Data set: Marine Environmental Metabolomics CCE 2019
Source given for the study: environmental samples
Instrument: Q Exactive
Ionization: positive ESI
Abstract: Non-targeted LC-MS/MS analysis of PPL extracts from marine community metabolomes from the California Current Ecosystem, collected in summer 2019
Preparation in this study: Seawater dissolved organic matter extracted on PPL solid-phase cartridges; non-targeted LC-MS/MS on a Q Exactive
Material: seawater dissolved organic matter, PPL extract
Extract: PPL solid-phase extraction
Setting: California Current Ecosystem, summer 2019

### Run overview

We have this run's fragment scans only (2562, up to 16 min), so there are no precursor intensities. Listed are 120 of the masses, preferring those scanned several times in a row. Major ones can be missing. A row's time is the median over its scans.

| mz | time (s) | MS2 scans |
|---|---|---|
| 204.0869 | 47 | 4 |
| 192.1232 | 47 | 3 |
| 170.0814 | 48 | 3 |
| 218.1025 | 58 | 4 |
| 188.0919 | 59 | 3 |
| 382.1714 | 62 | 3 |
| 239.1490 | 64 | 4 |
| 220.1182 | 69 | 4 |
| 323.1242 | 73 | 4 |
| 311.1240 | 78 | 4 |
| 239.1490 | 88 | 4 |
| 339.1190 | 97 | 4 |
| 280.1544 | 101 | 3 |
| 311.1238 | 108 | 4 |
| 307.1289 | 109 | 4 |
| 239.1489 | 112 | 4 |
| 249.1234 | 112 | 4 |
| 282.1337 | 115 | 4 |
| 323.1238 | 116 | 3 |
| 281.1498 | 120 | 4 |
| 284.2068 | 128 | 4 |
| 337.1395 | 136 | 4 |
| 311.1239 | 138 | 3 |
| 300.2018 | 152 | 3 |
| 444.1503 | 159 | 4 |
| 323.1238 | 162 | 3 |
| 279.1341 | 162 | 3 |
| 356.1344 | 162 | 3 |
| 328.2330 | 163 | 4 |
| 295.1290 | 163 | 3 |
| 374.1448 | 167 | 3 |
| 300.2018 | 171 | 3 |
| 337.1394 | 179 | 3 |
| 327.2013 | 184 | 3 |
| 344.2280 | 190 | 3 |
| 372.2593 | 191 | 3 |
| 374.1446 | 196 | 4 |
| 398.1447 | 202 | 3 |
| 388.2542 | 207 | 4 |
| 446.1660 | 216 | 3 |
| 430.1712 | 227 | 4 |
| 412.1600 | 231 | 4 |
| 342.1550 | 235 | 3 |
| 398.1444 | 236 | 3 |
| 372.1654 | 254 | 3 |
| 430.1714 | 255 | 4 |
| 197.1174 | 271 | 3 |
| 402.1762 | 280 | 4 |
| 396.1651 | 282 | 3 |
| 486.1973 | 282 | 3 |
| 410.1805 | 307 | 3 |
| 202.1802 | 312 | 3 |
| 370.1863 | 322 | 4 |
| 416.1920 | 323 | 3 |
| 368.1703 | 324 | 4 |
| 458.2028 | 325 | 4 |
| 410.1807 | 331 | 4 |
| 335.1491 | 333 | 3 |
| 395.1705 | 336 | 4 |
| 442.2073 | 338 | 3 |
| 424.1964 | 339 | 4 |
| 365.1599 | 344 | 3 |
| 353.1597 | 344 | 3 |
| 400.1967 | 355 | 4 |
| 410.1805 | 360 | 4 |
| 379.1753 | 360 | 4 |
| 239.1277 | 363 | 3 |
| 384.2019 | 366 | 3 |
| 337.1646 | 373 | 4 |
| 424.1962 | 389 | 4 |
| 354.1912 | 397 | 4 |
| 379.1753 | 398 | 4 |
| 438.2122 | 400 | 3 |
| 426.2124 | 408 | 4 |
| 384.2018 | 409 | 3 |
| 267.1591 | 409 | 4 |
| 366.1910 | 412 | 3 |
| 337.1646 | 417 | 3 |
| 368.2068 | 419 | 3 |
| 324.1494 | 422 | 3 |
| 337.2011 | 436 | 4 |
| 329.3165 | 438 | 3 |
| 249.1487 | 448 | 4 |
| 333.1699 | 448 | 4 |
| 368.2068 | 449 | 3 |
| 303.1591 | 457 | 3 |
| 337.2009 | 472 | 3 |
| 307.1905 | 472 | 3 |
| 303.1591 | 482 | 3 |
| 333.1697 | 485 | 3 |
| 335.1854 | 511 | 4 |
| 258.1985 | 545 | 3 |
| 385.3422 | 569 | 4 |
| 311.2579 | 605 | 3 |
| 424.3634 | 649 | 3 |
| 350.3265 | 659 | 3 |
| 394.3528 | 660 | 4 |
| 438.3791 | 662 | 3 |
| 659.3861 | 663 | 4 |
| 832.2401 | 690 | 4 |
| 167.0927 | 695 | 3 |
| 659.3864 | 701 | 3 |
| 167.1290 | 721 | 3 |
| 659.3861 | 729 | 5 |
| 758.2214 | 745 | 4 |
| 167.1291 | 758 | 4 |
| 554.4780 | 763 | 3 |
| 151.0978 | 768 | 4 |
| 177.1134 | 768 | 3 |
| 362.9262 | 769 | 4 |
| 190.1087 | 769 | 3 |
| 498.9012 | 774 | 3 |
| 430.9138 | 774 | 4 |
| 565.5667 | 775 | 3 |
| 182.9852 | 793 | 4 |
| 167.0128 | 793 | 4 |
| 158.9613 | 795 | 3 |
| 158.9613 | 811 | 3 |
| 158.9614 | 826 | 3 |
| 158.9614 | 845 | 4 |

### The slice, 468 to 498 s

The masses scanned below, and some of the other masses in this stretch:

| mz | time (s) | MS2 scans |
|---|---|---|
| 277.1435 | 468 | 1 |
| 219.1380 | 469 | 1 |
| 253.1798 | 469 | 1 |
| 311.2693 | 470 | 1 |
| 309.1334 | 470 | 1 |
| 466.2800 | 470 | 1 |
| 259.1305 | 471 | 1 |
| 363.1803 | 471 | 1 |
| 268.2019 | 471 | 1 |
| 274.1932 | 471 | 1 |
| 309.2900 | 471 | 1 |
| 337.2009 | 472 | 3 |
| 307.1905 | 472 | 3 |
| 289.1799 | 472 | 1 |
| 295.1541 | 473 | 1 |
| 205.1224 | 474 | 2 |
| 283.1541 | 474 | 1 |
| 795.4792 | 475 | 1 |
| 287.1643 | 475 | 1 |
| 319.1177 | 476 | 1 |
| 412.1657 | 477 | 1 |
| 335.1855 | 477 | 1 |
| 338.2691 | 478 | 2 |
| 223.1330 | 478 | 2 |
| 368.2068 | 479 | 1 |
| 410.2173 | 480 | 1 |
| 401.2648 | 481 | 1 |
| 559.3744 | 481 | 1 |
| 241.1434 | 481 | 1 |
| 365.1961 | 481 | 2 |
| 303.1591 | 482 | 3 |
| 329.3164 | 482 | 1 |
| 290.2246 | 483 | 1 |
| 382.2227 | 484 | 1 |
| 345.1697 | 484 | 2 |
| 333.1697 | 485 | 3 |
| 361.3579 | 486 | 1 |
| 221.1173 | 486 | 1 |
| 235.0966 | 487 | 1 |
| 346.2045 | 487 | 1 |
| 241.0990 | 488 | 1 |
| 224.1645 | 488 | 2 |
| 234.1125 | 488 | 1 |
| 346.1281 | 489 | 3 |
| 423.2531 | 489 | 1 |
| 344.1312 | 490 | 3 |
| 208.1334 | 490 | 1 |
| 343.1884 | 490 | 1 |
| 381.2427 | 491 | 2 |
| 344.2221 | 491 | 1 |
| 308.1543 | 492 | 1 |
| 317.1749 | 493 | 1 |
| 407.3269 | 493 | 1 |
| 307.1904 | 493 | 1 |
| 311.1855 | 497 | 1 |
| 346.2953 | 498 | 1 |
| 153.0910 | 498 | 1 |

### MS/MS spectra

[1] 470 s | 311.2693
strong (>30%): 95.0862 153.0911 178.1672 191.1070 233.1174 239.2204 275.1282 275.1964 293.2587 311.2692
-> Tentative composition C18H35N2O2+. A better scan would help confirm this.

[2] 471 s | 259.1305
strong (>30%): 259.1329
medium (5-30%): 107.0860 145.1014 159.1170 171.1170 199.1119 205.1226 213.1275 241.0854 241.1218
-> Likely formula C14H20O3 ([M+Na]+, ion C14H20NaO3+).
Annotated peaks:
- 107.0860 = C8H11+
- 159.1170 = C12H15+
- 171.1170 = C13H15+
- 199.1119 = C14H15O+
- 205.1226 = C13H17O2+ (CH3NaO lost)
- 259.1329 = precursor

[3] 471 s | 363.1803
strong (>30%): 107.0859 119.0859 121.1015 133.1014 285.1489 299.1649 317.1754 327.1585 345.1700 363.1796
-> Composition C20H27O6+; not identified further.
Annotated peaks:
- 107.0859 = C8H11+
- 119.0859 = C9H11+
- 285.1489 = C18H21O3+ (C2H6O3 lost)
- 299.1649 = C19H23O3+ (CH2O2 + H2O lost)
- 317.1754 = C19H25O4+ (CH2O2 lost)
- 345.1700 = C20H25O5+ (H2O lost)
- 363.1796 = precursor

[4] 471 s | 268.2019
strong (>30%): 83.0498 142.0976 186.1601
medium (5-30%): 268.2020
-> Tentative composition C14H26N3O2+.
Annotated peaks:
- 83.0498 = C5H7O+
- 142.0976 = C6H12N3O+
- 186.1601 = C9H20N3O+ (C5H6O lost)
- 268.2020 = precursor

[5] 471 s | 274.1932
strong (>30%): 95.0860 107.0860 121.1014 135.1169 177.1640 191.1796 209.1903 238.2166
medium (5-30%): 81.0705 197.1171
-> Neutral losses: HCl to 238.2166. Fragments with one fitting formula: 135.1169 C10H15+, 107.0860 C8H11+, 95.0860 C7H11+, 81.0705 C6H9+.

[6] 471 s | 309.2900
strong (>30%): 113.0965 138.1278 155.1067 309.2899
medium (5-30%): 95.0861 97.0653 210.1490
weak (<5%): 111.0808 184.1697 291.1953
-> Tentative composition C19H37N2O+. This ion alone may not settle the call.
Annotated peaks:
- 95.0861 = C7H11+
- 97.0653 = C6H9O+
- 111.0808 = C7H11O+
- 113.0965 = C7H13O+
- 138.1278 = C9H16N+
- 309.2899 = precursor

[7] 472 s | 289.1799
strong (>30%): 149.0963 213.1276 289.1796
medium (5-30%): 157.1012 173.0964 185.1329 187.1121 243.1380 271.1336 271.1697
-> Composition C18H25O3+; not identified further. A better scan would help confirm this.
Annotated peaks:
- 149.0963 = C10H13O+
- 157.1012 = C12H13+
- 173.0964 = C12H13O+
- 185.1329 = C14H17+
- 187.1121 = C13H15O+
- 213.1276 = C15H17O+ (C3H8O2 lost)
- 243.1380 = C16H19O2+ (C2H6O lost)
- 271.1697 = C18H23O2+ (H2O lost)
- 289.1796 = precursor

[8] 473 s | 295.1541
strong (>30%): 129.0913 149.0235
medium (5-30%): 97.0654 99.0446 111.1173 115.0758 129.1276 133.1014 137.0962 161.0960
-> [M+H]+ of C16H22O5; best candidate, uncertain: Mono(2-ethyl-5-hydroxyhexyl)phthalate, CCC(CCC(C)O)COC(=O)c1ccccc1C(=O)O. Class: Benzene and substituted derivatives.
Annotated peaks:
- 97.0654 = C6H9O+
- 99.0446 = C5H7O2+
- 111.1173 = C8H15+
- 115.0758 = C6H11O2+
- 129.0913 = C7H13O2+
- 129.1276 = C8H17O+
- 137.0962 = C9H13O+
- 149.0235 = C8H5O3+
- 161.0960 = C11H13O+
Candidates for C16H22O5 [M+H]+, with the chance of each:
- Mono(2-ethyl-5-hydroxyhexyl)phthalate, CCC(CCC(C)O)COC(=O)c1ccccc1C(=O)O, p=50%
- 2-(2-ethyl-4-hydroxyhexoxy)carbonylbenzoic acid, CCC(O)CC(CC)COC(=O)c1ccccc1C(=O)O, p=3%
- other, p=47%

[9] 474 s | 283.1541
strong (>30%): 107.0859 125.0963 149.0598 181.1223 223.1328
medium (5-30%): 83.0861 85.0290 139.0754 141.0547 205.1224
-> Likely formula C15H22O5 ([M+H]+, ion C15H23O5+).
Annotated peaks:
- 83.0861 = C6H11+
- 85.0290 = C4H5O2+
- 107.0859 = C8H11+
- 125.0963 = C8H13O+
- 139.0754 = C8H11O2+
- 141.0547 = C7H9O3+
- 149.0598 = C9H9O2+
- 181.1223 = C11H17O2+
- 205.1224 = C13H17O2+ (C2H6O3 lost)
- 223.1328 = C13H19O3+ (C2H4O2 lost)

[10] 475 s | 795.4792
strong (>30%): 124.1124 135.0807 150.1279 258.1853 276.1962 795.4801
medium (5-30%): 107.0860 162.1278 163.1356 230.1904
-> Fragments with one fitting formula: 162.1278 C11H16N+, 150.1279 C10H16N+, 135.0807 C9H11O+, 124.1124 C8H14N+, 107.0860 C8H11+.

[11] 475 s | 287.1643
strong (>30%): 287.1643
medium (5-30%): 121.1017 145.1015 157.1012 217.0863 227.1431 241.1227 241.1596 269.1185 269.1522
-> Composition C18H23O3+; not identified further.
Annotated peaks:
- 157.1012 = C12H13+
- 217.0863 = C13H13O3+ (C5H10 lost)
- 227.1431 = C16H19O+ (C2H4O2 lost)
- 241.1227 = C16H17O2+ (C2H6O lost)
- 241.1596 = C17H21O+ (CH2O2 lost)
- 287.1643 = precursor

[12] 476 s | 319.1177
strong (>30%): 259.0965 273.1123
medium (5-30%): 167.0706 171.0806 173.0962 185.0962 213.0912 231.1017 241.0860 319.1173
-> Likely formula C17H18O6 ([M+H]+, ion C17H19O6+).
Annotated peaks:
- 167.0706 = C9H11O3+
- 171.0806 = C12H11O+
- 173.0962 = C12H13O+
- 185.0962 = C13H13O+
- 213.0912 = C14H13O2+
- 231.1017 = C14H15O3+ (C3H4O3 lost)
- 241.0860 = C15H13O3+ (C2H6O3 lost)
- 259.0965 = C15H15O4+ (C2H4O2 lost)
- 273.1123 = C16H17O4+ (CH2O2 lost)
- 319.1173 = precursor

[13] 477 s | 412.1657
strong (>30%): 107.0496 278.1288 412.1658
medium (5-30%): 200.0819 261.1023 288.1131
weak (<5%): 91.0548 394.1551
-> [M+H]+ of Coelenteramide (C25H21N3O3); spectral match. O=C(Cc1ccc(O)cc1)Nc1ncc(-c2ccc(O)cc2)nc1Cc1ccccc1. (Benzenoids / Benzene and substituted derivatives).
Annotated peaks:
- 91.0548 = C7H7+ benzyl/tropylium
- 107.0496 = C7H7O+ hydroxybenzyl
- 200.0819 = C11H10N3O+
- 261.1023 = C17H13N2O+ from *c1ncc(-c2ccc(O)cc2)nc1Cc1ccccc1
- 278.1288 = C17H16N3O+ from *Nc1ncc(-c2ccc(O)cc2)nc1Cc1ccccc1
- 394.1551 = C25H20N3O2+ (H2O lost)
- 412.1658 = precursor

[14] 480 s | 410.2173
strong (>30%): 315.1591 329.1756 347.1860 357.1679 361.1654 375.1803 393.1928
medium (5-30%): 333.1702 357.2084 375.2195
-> Likely formula C21H28O7 ([M+NH4]+, ion C21H32NO7+).
Annotated peaks:
- 329.1756 = C20H25O4+
- 333.1702 = C19H25O5+ (C2H7NO2 lost)
- 347.1860 = C20H27O5+ (CH5NO2 lost)
- 361.1654 = C20H25O6+
- 375.1803 = C21H27O6+ (H2O + NH3 lost)
- 393.1928 = C21H29O7+ (NH3 lost)

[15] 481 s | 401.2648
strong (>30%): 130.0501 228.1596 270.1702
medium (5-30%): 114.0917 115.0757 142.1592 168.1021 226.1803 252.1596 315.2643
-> Likely formula C20H36N2O6 ([M+H]+, ion C20H37N2O6+).
Annotated peaks:
- 114.0917 = C6H12NO+
- 115.0757 = C6H11O2+
- 130.0501 = C5H8NO3+
- 142.1592 = C9H20N+
- 168.1021 = C9H14NO2+
- 226.1803 = C13H24NO2+
- 228.1596 = C12H22NO3+
- 252.1596 = C14H22NO3+
- 270.1702 = C14H24NO4+

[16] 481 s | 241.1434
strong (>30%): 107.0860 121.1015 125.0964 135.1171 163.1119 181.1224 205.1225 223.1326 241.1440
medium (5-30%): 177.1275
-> Likely formula C13H20O4 ([M+H]+, ion C13H21O4+).
Annotated peaks:
- 107.0860 = C8H11+
- 125.0964 = C8H13O+
- 135.1171 = C10H15+
- 163.1119 = C11H15O+ (C2H6O3 lost)
- 177.1275 = C12H17O+ (CH2O2 + H2O lost)
- 181.1224 = C11H17O2+ (C2H4O2 lost)
- 205.1225 = C13H17O2+ (2 H2O lost)
- 241.1440 = precursor

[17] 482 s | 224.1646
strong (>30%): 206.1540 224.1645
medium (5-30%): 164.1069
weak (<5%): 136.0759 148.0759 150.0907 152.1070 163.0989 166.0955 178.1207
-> Composition C13H22NO2+; not identified further.
Annotated peaks:
- 152.1070 = C9H14NO+ (C4H8O lost)
- 164.1069 = C10H14NO+ (C3H8O lost)
- 206.1540 = C13H20NO+ (H2O lost)
- 224.1645 = precursor

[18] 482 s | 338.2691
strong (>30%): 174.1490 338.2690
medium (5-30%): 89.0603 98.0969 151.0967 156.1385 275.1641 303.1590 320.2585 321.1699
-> Likely formula C20H35NO3 ([M+H]+, ion C20H36NO3+).
Annotated peaks:
- 98.0969 = C6H12N+
- 156.1385 = C9H18NO+
- 174.1490 = C9H20NO2+
- 320.2585 = C20H34NO2+ (H2O lost)
- 338.2690 = precursor

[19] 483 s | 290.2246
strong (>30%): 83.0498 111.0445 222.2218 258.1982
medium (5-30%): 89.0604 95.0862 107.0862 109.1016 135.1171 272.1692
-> Neutral losses: CH4O to 258.1982. Fragments with one fitting formula: 135.1171 C10H15+, 109.1016 C8H13+, 107.0862 C8H11+, 95.0862 C7H11+, 89.0604 C4H9O2+, 83.0498 C5H7O+.

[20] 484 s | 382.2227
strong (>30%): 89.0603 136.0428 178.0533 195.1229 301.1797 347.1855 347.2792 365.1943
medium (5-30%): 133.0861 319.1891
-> Likely formula C20H28O6 ([M+NH4]+, ion C20H32NO6+).
Annotated peaks:
- 89.0603 = C4H9O2+
- 195.1229 = C8H19O5+
- 347.1855 = C20H27O5+ (H2O + NH3 lost)

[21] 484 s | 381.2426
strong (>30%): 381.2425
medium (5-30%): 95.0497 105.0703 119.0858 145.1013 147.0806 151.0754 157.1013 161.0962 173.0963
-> Composition C25H33O3+; not identified further.
Annotated peaks:
- 95.0497 = C6H7O+
- 105.0703 = C8H9+
- 119.0858 = C9H11+
- 147.0806 = C10H11O+
- 151.0754 = C9H11O2+
- 157.1013 = C12H13+
- 161.0962 = C11H13O+
- 173.0963 = C12H13O+
- 381.2425 = precursor

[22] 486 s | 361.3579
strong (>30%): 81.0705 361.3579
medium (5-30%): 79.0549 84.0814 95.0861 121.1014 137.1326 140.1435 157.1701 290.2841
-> Likely formula C24H44N2 ([M+H]+, ion C24H45N2+).
Annotated peaks:
- 79.0549 = C6H7+
- 81.0705 = C6H9+
- 84.0814 = C5H10N+
- 95.0861 = C7H11+
- 137.1326 = C10H17+
- 140.1435 = C9H18N+
- 157.1701 = C9H21N2+
- 361.3579 = precursor
Candidates for C24H44N2 [M+H]+, with the chance of each:
- CC(C)=CCCC(C)=CCCC(C)=CCN(CC=C(C)C)CCCCN (in silico), p=21%
- other, p=79%

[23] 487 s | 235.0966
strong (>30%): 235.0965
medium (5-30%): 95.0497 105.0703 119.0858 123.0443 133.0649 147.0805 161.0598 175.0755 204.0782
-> Composition C13H15O4+; not identified further.
Annotated peaks:
- 95.0497 = C6H7O+
- 105.0703 = C8H9+
- 119.0858 = C9H11+
- 123.0443 = C7H7O2+
- 133.0649 = C9H9O+
- 147.0805 = C10H11O+ (C3H4O3 lost)
- 161.0598 = C10H9O2+ (C3H6O2 lost)
- 175.0755 = C11H11O2+ (C2H4O2 lost)
- 204.0782 = C12H12O3+•
- 235.0965 = precursor

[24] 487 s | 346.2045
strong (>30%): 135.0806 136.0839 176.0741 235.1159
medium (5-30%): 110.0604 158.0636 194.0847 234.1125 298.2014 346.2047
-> Tentative composition C17H32NO4S+. A better scan would help confirm this.
Annotated peaks:
- 110.0604 = C6H8NO+
- 135.0806 = C9H11O+
- 158.0636 = C7H12NOS+
- 176.0741 = C7H14NO2S+
- 194.0847 = C7H16NO3S+
- 235.1159 = C14H19OS+
- 298.2014 = C16H28NO4+ (CH4S lost)
- 346.2047 = precursor

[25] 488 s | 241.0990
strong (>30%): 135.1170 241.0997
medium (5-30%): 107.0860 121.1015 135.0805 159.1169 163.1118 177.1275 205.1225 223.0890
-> Composition C13H18ClO2+; not identified further.
Annotated peaks:
- 107.0860 = C8H11+
- 135.0805 = C9H11O+
- 135.1170 = C10H15+
- 159.1169 = C12H15+ (CH3ClO2 lost)
- 163.1118 = C11H15O+ (C2H3ClO lost)
- 177.1275 = C12H17O+ (CHClO lost)
- 205.1225 = C13H17O2+ (HCl lost)
- 223.0890 = C13H16ClO+ (H2O lost)
- 241.0997 = precursor

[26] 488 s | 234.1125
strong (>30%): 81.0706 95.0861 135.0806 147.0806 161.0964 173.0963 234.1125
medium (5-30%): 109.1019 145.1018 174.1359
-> Composition C13H16NO3+; not identified further. Class: Phenol ethers.
Annotated peaks:
- 81.0706 = C6H9+
- 95.0861 = C7H11+
- 109.1019 = C8H13+
- 135.0806 = C9H11O+ (C4H5NO2 lost)
- 147.0806 = C10H11O+ (C3H5NO2 lost)
- 161.0964 = C11H13O+ (C2H3NO2 lost)
- 173.0963 = C12H13O+ (CH3NO2 lost)
- 234.1125 = precursor

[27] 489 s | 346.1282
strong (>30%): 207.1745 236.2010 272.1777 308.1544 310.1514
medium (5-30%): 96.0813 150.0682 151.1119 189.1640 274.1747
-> Neutral losses: HCl to 310.1514. Fragments with one fitting formula: 151.1119 C10H15O+, 96.0813 C6H10N+.

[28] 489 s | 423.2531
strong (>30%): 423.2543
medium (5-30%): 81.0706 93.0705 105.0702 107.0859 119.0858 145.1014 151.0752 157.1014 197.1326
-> Composition C27H35O4+; not identified further.
Annotated peaks:
- 81.0706 = C6H9+
- 93.0705 = C7H9+
- 105.0702 = C8H9+
- 107.0859 = C8H11+
- 119.0858 = C9H11+
- 151.0752 = C9H11O2+
- 157.1014 = C12H13+
- 197.1326 = C15H17+
- 423.2543 = precursor

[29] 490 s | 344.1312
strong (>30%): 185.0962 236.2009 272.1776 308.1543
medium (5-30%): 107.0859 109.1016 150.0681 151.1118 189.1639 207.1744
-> Fragments with one fitting formula: 151.1118 C10H15O+, 109.1016 C8H13+, 107.0859 C8H11+.

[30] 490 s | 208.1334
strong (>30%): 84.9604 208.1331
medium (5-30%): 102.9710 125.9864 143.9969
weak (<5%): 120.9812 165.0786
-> Tentative composition C12H18NO2+. This spectrum alone may not be enough to confirm it.

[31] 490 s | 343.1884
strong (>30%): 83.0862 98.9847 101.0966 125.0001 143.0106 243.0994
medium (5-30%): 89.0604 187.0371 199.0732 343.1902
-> [M+H]+ of C14H31O7P; best candidate, uncertain: bis(2-butoxyethyl) 2-hydroxyethyl phosphate, CCCCOCCOP(=O)(OCCO)OCCOCCCC. Class: Organic phosphoric acids and derivatives.
Annotated peaks:
- 83.0862 = C6H11+
- 89.0604 = C4H9O2+
- 98.9847 = H4O4P+
- 101.0966 = C6H13O+
- 125.0001 = C2H6O4P+
- 143.0106 = C2H8O5P+
- 187.0371 = C4H12O6P+
- 199.0732 = C6H16O5P+
- 243.0994 = C8H20O6P+
- 343.1902 = precursor
Candidates for C14H31O7P [M+H]+, with the chance of each:
- bis(2-butoxyethyl) 2-hydroxyethyl phosphate, CCCCOCCOP(=O)(OCCO)OCCOCCCC, p=61%
- CCCCOCCOCCOP(=O)(O)OCCOCCCC (in silico), p=5%
- other, p=34%

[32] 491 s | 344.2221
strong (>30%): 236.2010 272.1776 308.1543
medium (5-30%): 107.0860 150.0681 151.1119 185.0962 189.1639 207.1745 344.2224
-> Likely formula C21H29NO3 ([M+H]+, ion C21H30NO3+). A better scan would help confirm this.
Annotated peaks:
- 107.0860 = C8H11+
- 150.0681 = C9H10O2+•
- 151.1119 = C10H15O+
- 185.0962 = C13H13O+
- 189.1639 = C14H21+
- 207.1745 = C14H23O+
- 236.2010 = C15H26NO+
- 272.1776 = C18H24O2+•
- 344.2224 = precursor

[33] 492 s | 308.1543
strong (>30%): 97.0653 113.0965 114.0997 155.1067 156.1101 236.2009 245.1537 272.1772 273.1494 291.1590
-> Fragments with one fitting formula: 113.0965 C7H13O+, 97.0653 C6H9O+.

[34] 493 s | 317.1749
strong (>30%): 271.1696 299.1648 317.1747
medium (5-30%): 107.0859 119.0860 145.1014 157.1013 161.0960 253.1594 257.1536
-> Likely formula C19H24O4 ([M+H]+, ion C19H25O4+).
Annotated peaks:
- 107.0859 = C8H11+
- 119.0860 = C9H11+
- 157.1013 = C12H13+
- 161.0960 = C11H13O+
- 253.1594 = C18H21O+ (CH2O2 + H2O lost)
- 257.1536 = C17H21O2+ (C2H4O2 lost)
- 271.1696 = C18H23O2+ (CH2O2 lost)
- 299.1648 = C19H23O3+ (H2O lost)
- 317.1747 = precursor

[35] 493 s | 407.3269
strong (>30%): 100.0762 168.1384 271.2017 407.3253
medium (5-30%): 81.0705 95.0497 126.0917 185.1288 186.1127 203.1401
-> Likely formula C24H42N2O3 ([M+H]+, ion C24H43N2O3+).
Annotated peaks:
- 81.0705 = C6H9+
- 95.0497 = C6H7O+
- 100.0762 = C5H10NO+
- 126.0917 = C7H12NO+
- 168.1384 = C10H18NO+
- 185.1288 = C9H17N2O2+
- 186.1127 = C9H16NO3+
- 203.1401 = C9H19N2O3+
- 271.2017 = C14H27N2O3+
- 407.3253 = precursor

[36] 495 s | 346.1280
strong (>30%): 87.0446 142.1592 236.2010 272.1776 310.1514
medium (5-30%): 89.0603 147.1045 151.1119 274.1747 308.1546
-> Neutral losses: HCl to 310.1514. Fragments with one fitting formula: 151.1119 C10H15O+, 142.1592 C9H20N+, 89.0603 C4H9O2+, 87.0446 C4H7O2+. Often a marker: 89.0603 (polyethylene glycol unit); isomers are possible.

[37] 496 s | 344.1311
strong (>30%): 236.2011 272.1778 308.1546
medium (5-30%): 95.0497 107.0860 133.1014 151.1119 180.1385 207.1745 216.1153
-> Neutral losses: HCl to 308.1546. Fragments with one fitting formula: 151.1119 C10H15O+, 107.0860 C8H11+, 95.0497 C6H7O+.

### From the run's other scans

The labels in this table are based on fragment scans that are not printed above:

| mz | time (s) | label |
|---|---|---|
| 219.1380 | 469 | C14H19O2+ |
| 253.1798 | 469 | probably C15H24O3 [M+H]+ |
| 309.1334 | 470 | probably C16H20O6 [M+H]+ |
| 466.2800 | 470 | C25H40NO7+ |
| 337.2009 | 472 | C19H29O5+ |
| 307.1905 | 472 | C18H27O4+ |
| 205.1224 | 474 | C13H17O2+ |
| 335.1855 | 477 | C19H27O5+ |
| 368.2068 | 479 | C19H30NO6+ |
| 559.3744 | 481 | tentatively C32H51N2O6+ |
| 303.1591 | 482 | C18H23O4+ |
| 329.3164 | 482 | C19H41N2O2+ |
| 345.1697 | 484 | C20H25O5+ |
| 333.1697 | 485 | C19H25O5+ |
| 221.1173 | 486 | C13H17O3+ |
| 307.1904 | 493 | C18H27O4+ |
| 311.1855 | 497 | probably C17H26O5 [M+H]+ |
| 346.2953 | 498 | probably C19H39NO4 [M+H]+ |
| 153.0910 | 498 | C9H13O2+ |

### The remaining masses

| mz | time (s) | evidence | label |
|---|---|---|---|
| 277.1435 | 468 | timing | probably [M+H-H2O]+ of the molecule that gives 295.1541 (tentatively Mono(2-ethyl-5-hydroxyhexyl)phthalate), usually a lab contaminant |
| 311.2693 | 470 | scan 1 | tentatively C18H35N2O2+ |
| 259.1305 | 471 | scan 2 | probably C14H20O3 [M+Na]+ |
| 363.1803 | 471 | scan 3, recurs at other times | C20H27O6+ (perhaps background, or a peak's tail) |
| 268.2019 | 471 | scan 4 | tentatively C14H26N3O2+ |
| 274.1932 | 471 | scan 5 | unknown |
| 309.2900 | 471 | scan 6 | tentatively C19H37N2O+ |
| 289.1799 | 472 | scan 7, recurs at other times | probably C18H25O3+ (perhaps background, or a peak's tail) |
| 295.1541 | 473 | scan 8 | tentatively Mono(2-ethyl-5-hydroxyhexyl)phthalate, C16H22O5 [M+H]+, usually a lab contaminant |
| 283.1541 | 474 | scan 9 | probably C15H22O5 [M+H]+ |
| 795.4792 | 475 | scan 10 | unknown |
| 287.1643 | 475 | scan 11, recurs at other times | C18H23O3+ (perhaps background, or a peak's tail) |
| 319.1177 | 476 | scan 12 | probably C17H18O6 [M+H]+ |
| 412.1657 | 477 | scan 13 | putatively Coelenteramide, C25H21N3O3 [M+H]+ |
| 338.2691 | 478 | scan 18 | probably C20H35NO3 [M+H]+ |
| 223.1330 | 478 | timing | probably [M+H-H2O]+ of the molecule that gives 241.1434 (C13H20O4) |
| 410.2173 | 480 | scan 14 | probably C21H28O7 [M+NH4]+ |
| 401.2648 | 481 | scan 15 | probably C20H36N2O6 [M+H]+ |
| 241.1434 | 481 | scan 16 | probably C13H20O4 [M+H]+ |
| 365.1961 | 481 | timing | probably [M+H]+ of the molecule that gives 382.2227 (C20H28O6) |
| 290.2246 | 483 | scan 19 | unknown |
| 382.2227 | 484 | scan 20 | probably C20H28O6 [M+NH4]+ |
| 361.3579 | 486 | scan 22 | probably C24H44N2 [M+H]+ |
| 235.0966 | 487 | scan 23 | C13H15O4+ |
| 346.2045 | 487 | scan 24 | tentatively C17H32NO4S+ |
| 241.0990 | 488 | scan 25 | C13H18ClO2+ |
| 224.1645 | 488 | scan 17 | C13H22NO2+ |
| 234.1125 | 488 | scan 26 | C13H16NO3+ |
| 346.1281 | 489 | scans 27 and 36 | unknown |
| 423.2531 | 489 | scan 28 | C27H35O4+ |
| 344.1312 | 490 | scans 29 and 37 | unknown |
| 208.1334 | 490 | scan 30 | tentatively C12H18NO2+ |
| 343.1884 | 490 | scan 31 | tentatively bis(2-butoxyethyl) 2-hydroxyethyl phosphate, C14H31O7P [M+H]+, usually a lab contaminant |
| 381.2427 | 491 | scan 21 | C25H33O3+ |
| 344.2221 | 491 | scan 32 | probably C21H29NO3 [M+H]+ |
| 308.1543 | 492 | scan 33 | unknown |
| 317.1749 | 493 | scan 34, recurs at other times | probably C19H24O4 [M+H]+ (perhaps background, or a peak's tail) |
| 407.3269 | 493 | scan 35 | probably C24H42N2O3 [M+H]+ |

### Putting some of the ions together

- At 473 s, 2 masses probably come from one molecule, tentatively Mono(2-ethyl-5-hydroxyhexyl)phthalate (C16H22O5), usually a lab contaminant: 295.1541 [M+H]+ and 277.1435 [M+H-H2O]+.
- At 481 s, 2 masses probably come from one molecule, C13H20O4: 241.1434 [M+H]+ and 223.1330 [M+H-H2O]+.
- At 484 s, 2 masses probably come from one molecule, C20H28O6: 382.2227 [M+NH4]+ and 365.1961 [M+H]+.